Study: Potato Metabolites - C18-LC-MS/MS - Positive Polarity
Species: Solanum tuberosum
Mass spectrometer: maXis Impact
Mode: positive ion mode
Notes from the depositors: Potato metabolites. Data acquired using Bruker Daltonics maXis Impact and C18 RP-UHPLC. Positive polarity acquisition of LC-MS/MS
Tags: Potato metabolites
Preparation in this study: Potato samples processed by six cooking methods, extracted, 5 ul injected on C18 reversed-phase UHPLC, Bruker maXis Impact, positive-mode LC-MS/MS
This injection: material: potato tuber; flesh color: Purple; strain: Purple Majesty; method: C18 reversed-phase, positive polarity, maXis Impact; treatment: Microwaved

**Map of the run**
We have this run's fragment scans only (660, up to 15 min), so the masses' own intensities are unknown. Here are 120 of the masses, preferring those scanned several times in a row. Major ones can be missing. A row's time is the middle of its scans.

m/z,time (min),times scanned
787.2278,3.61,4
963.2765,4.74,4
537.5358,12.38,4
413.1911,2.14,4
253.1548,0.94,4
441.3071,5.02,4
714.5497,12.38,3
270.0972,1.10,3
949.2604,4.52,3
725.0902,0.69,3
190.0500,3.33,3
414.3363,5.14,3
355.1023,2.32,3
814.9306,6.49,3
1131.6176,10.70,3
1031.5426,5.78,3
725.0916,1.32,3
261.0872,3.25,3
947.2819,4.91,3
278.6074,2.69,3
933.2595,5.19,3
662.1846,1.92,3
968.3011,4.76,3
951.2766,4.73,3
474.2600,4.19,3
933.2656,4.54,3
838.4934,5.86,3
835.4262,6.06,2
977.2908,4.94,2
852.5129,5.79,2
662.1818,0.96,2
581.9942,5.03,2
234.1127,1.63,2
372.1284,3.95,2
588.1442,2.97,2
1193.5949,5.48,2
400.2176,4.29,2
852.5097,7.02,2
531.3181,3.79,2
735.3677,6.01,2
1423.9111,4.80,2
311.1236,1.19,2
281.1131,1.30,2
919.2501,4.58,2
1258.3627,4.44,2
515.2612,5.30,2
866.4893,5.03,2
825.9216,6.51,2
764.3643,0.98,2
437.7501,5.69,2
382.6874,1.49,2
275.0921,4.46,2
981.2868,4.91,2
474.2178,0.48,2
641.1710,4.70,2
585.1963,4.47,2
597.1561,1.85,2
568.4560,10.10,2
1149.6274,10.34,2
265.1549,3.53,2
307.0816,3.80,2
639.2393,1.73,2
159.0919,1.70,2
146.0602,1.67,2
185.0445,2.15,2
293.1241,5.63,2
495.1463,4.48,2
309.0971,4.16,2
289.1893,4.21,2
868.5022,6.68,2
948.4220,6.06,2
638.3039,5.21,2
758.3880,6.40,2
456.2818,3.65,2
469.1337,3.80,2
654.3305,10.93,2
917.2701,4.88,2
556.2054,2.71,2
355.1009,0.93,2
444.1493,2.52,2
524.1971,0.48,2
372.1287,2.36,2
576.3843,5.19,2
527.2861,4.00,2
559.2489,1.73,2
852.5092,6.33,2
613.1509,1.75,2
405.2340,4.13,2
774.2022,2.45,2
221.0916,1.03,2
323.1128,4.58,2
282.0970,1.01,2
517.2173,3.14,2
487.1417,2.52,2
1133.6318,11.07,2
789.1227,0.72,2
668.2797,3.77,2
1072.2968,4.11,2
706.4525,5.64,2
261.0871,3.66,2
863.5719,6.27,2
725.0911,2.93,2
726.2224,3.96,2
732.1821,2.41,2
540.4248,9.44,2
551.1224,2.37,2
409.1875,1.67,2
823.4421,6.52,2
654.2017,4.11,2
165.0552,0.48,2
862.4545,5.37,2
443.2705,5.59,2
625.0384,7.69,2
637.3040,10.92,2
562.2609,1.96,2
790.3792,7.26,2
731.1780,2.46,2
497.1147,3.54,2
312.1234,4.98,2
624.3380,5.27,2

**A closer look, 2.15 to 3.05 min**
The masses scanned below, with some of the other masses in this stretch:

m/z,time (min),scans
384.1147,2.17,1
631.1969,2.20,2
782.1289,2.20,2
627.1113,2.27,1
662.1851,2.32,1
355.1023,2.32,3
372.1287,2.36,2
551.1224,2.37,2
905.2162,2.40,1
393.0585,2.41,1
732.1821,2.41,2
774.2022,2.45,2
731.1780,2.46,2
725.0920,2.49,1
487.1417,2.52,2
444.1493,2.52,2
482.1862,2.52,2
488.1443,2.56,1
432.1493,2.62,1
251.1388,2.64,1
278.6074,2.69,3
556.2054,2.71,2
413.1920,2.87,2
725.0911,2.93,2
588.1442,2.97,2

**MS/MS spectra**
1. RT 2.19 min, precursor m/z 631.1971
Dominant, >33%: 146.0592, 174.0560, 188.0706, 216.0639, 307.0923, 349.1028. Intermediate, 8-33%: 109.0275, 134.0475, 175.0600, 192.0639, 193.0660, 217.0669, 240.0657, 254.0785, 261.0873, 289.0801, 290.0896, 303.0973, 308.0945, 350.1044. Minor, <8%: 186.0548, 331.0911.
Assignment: Likely formula C26H34N2O16 ([M+H]+, ion C26H35N2O16+). (p = 0.96).
Candidates for C26H34N2O16 [M+H]+, with the chance of each:
- O=C(O)CC(NC(=O)CC1C(=O)N(C2OC(CO)C(OC3OC(CO)C(O)C(O)C3O)C(O)C2O)c2ccccc21)C(=O)O, p=10%
- O=C(O)CC(NC(=O)Cc1cn(C2OC(CO)C(O)C(O)C2OC2OC(CO)C(O)C(O)C2O)c2cccc(O)c12)C(=O)O (in silico), p=3%
- other, p=87%
Peak formulas, by exact mass:
- 109.0275 = C6H5O2+
- 146.0592 = C9H8NO+
- 174.0560 = C10H8NO2+
- 186.0548 = C11H8NO2+
- 188.0706 = C11H10NO2+
- 192.0639 = C10H10NO3+
- 193.0660 = C14H9O+
- 216.0639 = C12H10NO3+
- 240.0657 = C14H10NO3+
- 261.0873 = C13H13N2O4+
- 289.0801 = C14H13N2O5+
- 303.0973 = C15H15N2O5+
- 307.0923 = C14H15N2O6+
- 331.0911 = C16H15N2O6+
- 349.1028 = C16H17N2O7+

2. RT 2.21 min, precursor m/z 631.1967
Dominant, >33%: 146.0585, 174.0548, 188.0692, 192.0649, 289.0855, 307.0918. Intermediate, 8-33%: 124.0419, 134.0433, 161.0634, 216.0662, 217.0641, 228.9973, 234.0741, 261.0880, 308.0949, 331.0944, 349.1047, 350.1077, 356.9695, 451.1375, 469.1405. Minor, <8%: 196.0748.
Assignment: Likely formula C26H34N2O16 ([M+H]+, ion C26H35N2O16+). (p = 0.94).
Candidates for C26H34N2O16 [M+H]+, with the chance of each:
- O=C(O)CC(NC(=O)CC1C(=O)N(C2OC(CO)C(OC3OC(CO)C(O)C(O)C3O)C(O)C2O)c2ccccc21)C(=O)O, p=10%
- O=C(O)CC(NC(=O)Cc1cn(C2OC(CO)C(O)C(O)C2OC2OC(CO)C(O)C(O)C2O)c2cccc(O)c12)C(=O)O (in silico), p=3%
- other, p=87%
Peak formulas, by exact mass:
- 174.0548 = C10H8NO2+
- 188.0692 = C11H10NO2+
- 192.0649 = C10H10NO3+
- 196.0748 = C13H10NO+
- 216.0662 = C12H10NO3+
- 217.0641 = C16H9O+
- 228.9973 = C8H5O8+
- 234.0741 = C12H12NO4+
- 261.0880 = C13H13N2O4+
- 307.0918 = C14H15N2O6+
- 349.1047 = C16H17N2O7+
- 350.1077 = C13H20NO10+

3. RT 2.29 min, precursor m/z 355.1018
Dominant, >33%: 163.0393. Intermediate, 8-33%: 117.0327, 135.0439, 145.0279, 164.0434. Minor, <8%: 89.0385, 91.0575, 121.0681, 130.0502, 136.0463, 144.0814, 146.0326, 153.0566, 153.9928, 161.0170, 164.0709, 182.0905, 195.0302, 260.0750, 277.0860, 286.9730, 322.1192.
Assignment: Likely formula C16H18O9 ([M+H]+, ion C16H19O9+). (p = 0.94).
Candidates for C16H18O9 [M+H]+, with the chance of each:
- 3-O-caffeoyl-2-(2-propyl)-2-hydroxybutanedioic acid, CC(C)C(O)(C(=O)O)C(OC(=O)C=Cc1ccc(O)c(O)c1)C(=O)O, p=9%
- O=COC1(O)CC(O)C(O)C(OC(=O)C=Cc2ccc(O)c(O)c2)C1, p=6%
- Cryptochlorogenic acid, O=C(C=Cc1ccc(O)c(O)c1)OC1C(O)CC(O)(C(=O)O)CC1O, p=5%
- O=C(C=Cc1ccc(O)c(O)c1)OC1CC(O)CC(O)(C(=O)O)C1O, p=3%
- other, p=77%
Peak formulas, by exact mass:
- 117.0327 = C8H5O+
- 135.0439 = C8H7O2+
- 145.0279 = C9H5O2+
- 163.0393 = C9H7O3+

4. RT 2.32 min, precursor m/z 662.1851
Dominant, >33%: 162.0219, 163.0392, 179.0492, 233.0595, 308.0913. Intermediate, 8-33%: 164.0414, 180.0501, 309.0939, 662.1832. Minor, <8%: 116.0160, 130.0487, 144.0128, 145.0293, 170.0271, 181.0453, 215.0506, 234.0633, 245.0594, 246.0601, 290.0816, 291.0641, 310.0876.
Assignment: Ion formula C26H36N3O15S+; adduct and structure open. (p = 0.92). Likely class: Carboxylic acids and derivatives.
Peak formulas, by exact mass:
- 116.0160 = C4H6NOS+
- 130.0487 = C5H8NO3+
- 145.0293 = C9H5O2+
- 162.0219 = C5H8NO3S+
- 163.0392 = C9H7O3+
- 170.0271 = C7H8NO2S+
- 181.0453 = C4H9N2O6+
- 662.1832 = C26H36N3O15S+ (precursor)

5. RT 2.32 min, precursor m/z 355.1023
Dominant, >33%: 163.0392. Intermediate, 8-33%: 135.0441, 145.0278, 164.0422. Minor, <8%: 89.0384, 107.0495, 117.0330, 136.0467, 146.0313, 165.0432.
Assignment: Level 2: Chlorogenic Acid | C16H18O9 | [M+H]+ | O=C(C=Cc1ccc(O)c(O)c1)OC1CC(O)(C(=O)O)CC(O)C1O Alternative with the same formula: Cryptochlorogenic acid (O=C(C=Cc1ccc(O)c(O)c1)OC1C(O)CC(O)(C(=O)O)CC1O).
Peak formulas, by exact mass:
- 89.0384 = C7H5+
- 107.0495 = C7H7O+
- 117.0330 = C8H5O+
- 135.0441 = C8H7O2+
- 145.0278 = C9H5O2+
- 163.0392 = C9H7O3+

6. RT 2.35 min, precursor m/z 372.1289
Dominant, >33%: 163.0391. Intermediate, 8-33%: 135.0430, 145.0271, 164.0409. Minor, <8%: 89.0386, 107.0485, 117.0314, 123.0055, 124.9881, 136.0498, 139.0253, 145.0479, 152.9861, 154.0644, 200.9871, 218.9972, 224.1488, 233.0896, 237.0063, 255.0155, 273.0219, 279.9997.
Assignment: Comes out with scan 5, and the two masses fit one molecule, C16H18O9, as [M+H]+ there and [M+NH4]+ here. So this ion is probably C16H22NO9+.
Candidates for C16H18O9 [M+NH4]+, with the chance of each:
- Chlorogenic Acid, O=C(C=Cc1ccc(O)c(O)c1)OC1CC(O)(C(=O)O)CC(O)C1O, p=10%
- other, p=90%
Peak formulas, by exact mass:
- 107.0485 = C7H7O+
- 135.0430 = C8H7O2+
- 145.0271 = C9H5O2+
- 163.0391 = C9H7O3+

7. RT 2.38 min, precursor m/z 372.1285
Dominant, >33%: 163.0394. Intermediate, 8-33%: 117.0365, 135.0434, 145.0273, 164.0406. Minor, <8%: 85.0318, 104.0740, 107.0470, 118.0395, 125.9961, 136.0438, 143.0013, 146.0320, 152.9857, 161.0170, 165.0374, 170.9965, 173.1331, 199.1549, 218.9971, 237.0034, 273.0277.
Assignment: Elutes with scan 5, and together they fit one molecule, C16H18O9, as [M+H]+ there and [M+NH4]+ here. So this ion is probably C16H22NO9+.
Peak formulas, by exact mass:
- 135.0434 = C8H7O2+
- 145.0273 = C9H5O2+
- 163.0394 = C9H7O3+
- 173.1331 = C13H17+

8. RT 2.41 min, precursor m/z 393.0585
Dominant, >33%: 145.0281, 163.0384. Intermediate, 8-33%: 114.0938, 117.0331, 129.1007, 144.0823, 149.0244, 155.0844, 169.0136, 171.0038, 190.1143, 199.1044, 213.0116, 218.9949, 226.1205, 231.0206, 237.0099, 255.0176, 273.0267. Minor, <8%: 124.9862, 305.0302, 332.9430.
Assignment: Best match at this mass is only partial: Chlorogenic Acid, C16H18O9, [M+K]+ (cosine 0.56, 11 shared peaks).

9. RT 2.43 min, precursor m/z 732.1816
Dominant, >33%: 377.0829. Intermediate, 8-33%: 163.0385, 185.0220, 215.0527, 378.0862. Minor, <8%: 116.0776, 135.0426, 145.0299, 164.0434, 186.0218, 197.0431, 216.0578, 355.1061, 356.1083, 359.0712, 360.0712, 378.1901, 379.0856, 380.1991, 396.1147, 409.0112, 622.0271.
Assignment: Ion formula C32H36NaO18+; adduct and structure open. The selected precursor is its M+1 isotope peak. (p = 0.91)

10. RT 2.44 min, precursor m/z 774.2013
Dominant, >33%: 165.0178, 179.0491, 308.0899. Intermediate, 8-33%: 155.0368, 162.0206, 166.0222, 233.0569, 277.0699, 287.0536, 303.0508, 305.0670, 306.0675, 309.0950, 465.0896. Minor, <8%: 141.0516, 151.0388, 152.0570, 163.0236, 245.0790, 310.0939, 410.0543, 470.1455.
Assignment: Likely formula C31H39N3O18S ([M+H]+, ion C31H40N3O18S+). (p = 0.89). Likely class: Carboxylic acids and derivatives.
Peak formulas, by exact mass:
- 141.0516 = C2H9N2O5+
- 151.0388 = C8H7O3+
- 155.0368 = C4H11O4S+
- 165.0178 = C8H5O4+
- 233.0569 = C11H9N2O4+

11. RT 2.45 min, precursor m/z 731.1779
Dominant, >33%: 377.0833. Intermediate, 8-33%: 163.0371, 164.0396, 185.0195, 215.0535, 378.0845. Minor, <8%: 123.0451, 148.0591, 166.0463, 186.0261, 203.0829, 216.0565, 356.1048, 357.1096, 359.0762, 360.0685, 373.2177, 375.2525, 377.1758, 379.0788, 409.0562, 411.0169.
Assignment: Ion formula C32H36NaO18+; adduct and structure open. (p = 1.00). Likely class: Organooxygen compounds.
Peak formulas, by exact mass:
- 163.0371 = C7H8NaO3+
- 185.0195 = C9H6NaO3+

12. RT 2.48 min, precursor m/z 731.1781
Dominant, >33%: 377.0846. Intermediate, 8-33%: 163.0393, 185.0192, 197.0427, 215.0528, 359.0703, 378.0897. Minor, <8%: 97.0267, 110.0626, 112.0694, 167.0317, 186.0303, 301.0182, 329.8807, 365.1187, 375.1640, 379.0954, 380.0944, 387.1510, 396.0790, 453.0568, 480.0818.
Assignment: Ion formula C32H36NaO18+; adduct and structure open. (p = 1.00). Likely class: Organooxygen compounds.
Peak formulas, by exact mass:
- 163.0393 = C9H7O3+
- 167.0317 = C6H8NaO4+
- 215.0528 = C7H12NaO6+
- 387.1510 = C14H27O12+

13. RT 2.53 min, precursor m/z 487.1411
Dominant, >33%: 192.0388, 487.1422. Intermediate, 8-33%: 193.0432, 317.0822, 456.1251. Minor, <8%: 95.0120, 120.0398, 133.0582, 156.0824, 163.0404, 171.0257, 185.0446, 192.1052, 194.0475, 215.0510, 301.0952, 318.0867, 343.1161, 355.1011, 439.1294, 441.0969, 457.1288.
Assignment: Likely formula C19H28O13 ([M+Na]+, ion C19H28NaO13+). (p = 0.79).
Candidates for C19H28O13 [M+Na]+, with the chance of each:
- COc1cc(OC2OC(COC3OCC(O)(CO)C3O)C(O)C(O)C2O)cc(OC)c1O, p=15%
- COc1cc(OC2OC(COC3OCC(O)(CO)C3O)C(O)C(O)C2O)cc(O)c1OC, p=5%
- COc1cc(OC2OC(COC3OC(CO)C(O)C3O)C(O)C(O)C2O)cc(OC)c1O, p=4%
- other, p=76%
Peak formulas, by exact mass:
- 95.0120 = C5H3O2+
- 171.0257 = C5H8NaO5+
- 185.0446 = C8H9O5+
- 215.0510 = C7H12NaO6+
- 317.0822 = C11H18NaO9+
- 441.0969 = C17H22NaO12+
- 487.1422 = C19H28NaO13+ (precursor)

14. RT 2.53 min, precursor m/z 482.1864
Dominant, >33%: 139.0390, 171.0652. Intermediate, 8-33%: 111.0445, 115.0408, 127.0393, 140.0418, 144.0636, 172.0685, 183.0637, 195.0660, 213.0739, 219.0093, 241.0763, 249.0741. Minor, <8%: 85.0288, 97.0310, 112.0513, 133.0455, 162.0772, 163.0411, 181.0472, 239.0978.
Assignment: Appears at about the same time as scan 13, and together they fit one molecule, C19H28O13, as [M+Na]+ there and [M+NH4]+ here. The ion is then C19H32NO13+.
Peak formulas, by exact mass:
- 85.0288 = C4H5O2+
- 111.0445 = C6H7O2+
- 127.0393 = C6H7O3+
- 139.0390 = C7H7O3+
- 162.0772 = C6H12NO4+
- 171.0652 = C8H11O4+
- 183.0637 = C9H11O4+
- 195.0660 = C10H11O4+
- 213.0739 = C10H13O5+
- 249.0741 = C13H13O5+

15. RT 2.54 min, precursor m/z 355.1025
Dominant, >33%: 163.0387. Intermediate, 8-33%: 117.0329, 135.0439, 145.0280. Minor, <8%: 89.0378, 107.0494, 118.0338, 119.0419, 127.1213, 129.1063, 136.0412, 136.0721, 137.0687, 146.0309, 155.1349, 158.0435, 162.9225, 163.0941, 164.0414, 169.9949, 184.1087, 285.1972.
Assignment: [M+H]+ of Chlorogenic Acid (C16H18O9); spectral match. O=C(C=Cc1ccc(O)c(O)c1)OC1CC(O)(C(=O)O)CC(O)C1O The isomer Cryptochlorogenic acid (O=C(C=Cc1ccc(O)c(O)c1)OC1C(O)CC(O)(C(=O)O)CC1O) fits about as well. Class: Organooxygen compounds.
Peak formulas, by exact mass:
- 89.0378 = C7H5+
- 107.0494 = C7H7O+
- 117.0329 = C8H5O+
- 135.0439 = C8H7O2+
- 145.0280 = C9H5O2+
- 163.0387 = C9H7O3+

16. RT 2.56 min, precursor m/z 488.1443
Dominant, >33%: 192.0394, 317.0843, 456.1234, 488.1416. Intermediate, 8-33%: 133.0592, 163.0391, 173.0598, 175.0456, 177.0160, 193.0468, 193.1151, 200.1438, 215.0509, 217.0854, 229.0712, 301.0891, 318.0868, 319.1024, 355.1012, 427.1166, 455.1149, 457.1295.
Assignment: Ion formula probably C19H28NaO13+. The selected precursor is its M+1 isotope peak. (p = 0.81)

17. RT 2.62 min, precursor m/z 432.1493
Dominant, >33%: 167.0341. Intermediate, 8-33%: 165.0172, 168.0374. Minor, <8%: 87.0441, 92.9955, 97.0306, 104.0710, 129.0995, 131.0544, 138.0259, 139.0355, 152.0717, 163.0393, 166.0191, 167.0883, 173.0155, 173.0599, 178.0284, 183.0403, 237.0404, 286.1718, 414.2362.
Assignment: By mass alone: 104.0710 C4H10NO2+, 87.0441 C4H7O2+.

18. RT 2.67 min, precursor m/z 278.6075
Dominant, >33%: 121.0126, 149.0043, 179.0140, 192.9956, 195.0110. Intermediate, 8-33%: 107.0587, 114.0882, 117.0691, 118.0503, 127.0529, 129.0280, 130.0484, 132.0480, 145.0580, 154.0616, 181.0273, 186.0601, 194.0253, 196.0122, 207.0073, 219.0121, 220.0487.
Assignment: No annotation.

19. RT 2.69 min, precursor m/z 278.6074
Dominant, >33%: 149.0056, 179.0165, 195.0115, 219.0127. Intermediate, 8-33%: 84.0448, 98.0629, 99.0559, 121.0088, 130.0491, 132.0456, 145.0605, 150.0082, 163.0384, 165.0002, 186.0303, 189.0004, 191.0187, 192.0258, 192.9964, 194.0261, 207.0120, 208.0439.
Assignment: No annotation.

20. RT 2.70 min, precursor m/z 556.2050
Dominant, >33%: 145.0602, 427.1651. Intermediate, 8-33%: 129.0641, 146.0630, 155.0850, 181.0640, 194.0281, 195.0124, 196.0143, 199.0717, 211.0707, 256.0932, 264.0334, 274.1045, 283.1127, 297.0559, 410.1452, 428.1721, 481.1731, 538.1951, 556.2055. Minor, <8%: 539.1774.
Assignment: Tentative formulas, best first: C26H30N5O9+, score 0.38; C31H30N3O7+, score 0.29; C29H31N3NaO7+, score 0.15. Losses from the precursor: H2O to 538.1951, C6H10O4 to 410.1452. By mass alone: 145.0602 C5H9N2O3+.

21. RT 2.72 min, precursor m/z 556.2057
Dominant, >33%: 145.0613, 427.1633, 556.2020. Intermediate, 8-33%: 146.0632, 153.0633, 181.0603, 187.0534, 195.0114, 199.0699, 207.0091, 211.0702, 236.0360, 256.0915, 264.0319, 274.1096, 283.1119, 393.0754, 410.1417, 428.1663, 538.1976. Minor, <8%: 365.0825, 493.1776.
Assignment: Losses from the precursor: H2O to 538.1976, C5H7NO3 to 427.1633.

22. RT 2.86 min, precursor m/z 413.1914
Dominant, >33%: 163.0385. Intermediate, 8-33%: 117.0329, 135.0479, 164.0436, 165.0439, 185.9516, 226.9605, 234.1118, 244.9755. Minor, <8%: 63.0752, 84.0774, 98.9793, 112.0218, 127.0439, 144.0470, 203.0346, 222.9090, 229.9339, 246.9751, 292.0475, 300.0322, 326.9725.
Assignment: Likely formula C19H28N2O8 ([M+H]+, ion C19H29N2O8+). A better scan would help confirm this. (p = 0.89).
Candidates for C19H28N2O8 [M+H]+, with the chance of each:
- O=C(C=Cc1ccc(O)c(O)c1)NCCCCNCC(=O)C(O)C(O)C(O)CO (in silico), p=13%
- other, p=87%
Peak formulas, by exact mass:
- 117.0329 = C8H5O+
- 163.0385 = C9H7O3+
- 203.0346 = C11H7O4+
- 234.1118 = C13H16NO3+

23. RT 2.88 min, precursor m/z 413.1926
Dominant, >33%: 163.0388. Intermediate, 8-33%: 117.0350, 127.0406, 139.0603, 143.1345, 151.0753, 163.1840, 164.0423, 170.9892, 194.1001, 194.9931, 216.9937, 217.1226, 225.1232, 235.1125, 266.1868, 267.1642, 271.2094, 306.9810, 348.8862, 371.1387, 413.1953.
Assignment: Likely formula C19H28N2O8 ([M+H]+, ion C19H29N2O8+). A better scan would help confirm this. (p = 0.88).
Candidates for C19H28N2O8 [M+H]+, with the chance of each:
- O=C(C=Cc1ccc(O)c(O)c1)NCCCCNCC(=O)C(O)C(O)C(O)CO (in silico), p=13%
- other, p=87%
Peak formulas, by exact mass:
- 139.0603 = C4H11O5+
- 151.0753 = C9H11O2+
- 163.0388 = C9H7O3+
- 217.1226 = C14H17O2+
- 225.1232 = C11H17N2O3+
- 235.1125 = C17H15O+
- 413.1953 = C19H29N2O8+ (precursor)

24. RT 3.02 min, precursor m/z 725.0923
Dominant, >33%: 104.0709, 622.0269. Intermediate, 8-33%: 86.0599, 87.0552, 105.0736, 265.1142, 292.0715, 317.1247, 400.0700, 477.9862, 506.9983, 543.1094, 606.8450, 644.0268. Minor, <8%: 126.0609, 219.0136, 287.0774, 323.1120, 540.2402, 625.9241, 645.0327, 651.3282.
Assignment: By mass alone: 104.0709 C4H10NO2+, 87.0552 C3H7N2O+, 86.0599 C4H8NO+.

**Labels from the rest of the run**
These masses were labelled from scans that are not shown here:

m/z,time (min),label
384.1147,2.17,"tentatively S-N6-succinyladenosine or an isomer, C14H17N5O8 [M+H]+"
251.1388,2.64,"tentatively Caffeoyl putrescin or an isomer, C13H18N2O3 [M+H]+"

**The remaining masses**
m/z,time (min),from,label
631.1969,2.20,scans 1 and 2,probably C26H34N2O16 [M+H]+
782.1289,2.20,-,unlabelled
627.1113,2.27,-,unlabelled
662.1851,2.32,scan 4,C26H36N3O15S+
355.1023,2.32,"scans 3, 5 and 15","putatively Chlorogenic Acid or an isomer, C16H18O9 [M+H]+"
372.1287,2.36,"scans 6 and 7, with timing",probably [M+NH4]+ of the molecule that gives 355.1023 (putatively Chlorogenic Acid or an isomer)
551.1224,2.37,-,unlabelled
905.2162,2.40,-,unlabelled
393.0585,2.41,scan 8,unlabelled
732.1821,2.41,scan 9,perhaps an isotope peak of C32H36NaO18+
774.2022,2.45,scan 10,probably C31H39N3O18S [M+H]+
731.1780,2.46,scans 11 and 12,C32H36NaO18+
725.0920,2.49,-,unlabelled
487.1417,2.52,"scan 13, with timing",probably [M+Na]+ of the molecule that gives 482.1862 (C19H28O13)
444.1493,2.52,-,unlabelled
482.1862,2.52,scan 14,probably C19H28O13 [M+NH4]+
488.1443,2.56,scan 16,perhaps an isotope peak of C19H28NaO13+
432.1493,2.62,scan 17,unlabelled
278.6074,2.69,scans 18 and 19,unlabelled
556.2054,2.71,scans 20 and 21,unlabelled
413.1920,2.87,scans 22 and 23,probably C19H28N2O8 [M+H]+
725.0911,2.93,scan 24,unlabelled
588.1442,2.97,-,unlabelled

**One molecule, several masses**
- At 2.32 min, 2 masses probably come from one molecule, putatively Chlorogenic Acid or an isomer (C16H18O9): 355.1023 [M+H]+ and 372.1287 [M+NH4]+.
- At 2.52 min, 2 masses probably come from one molecule, C19H28O13: 482.1862 [M+NH4]+ and 487.1417 [M+Na]+.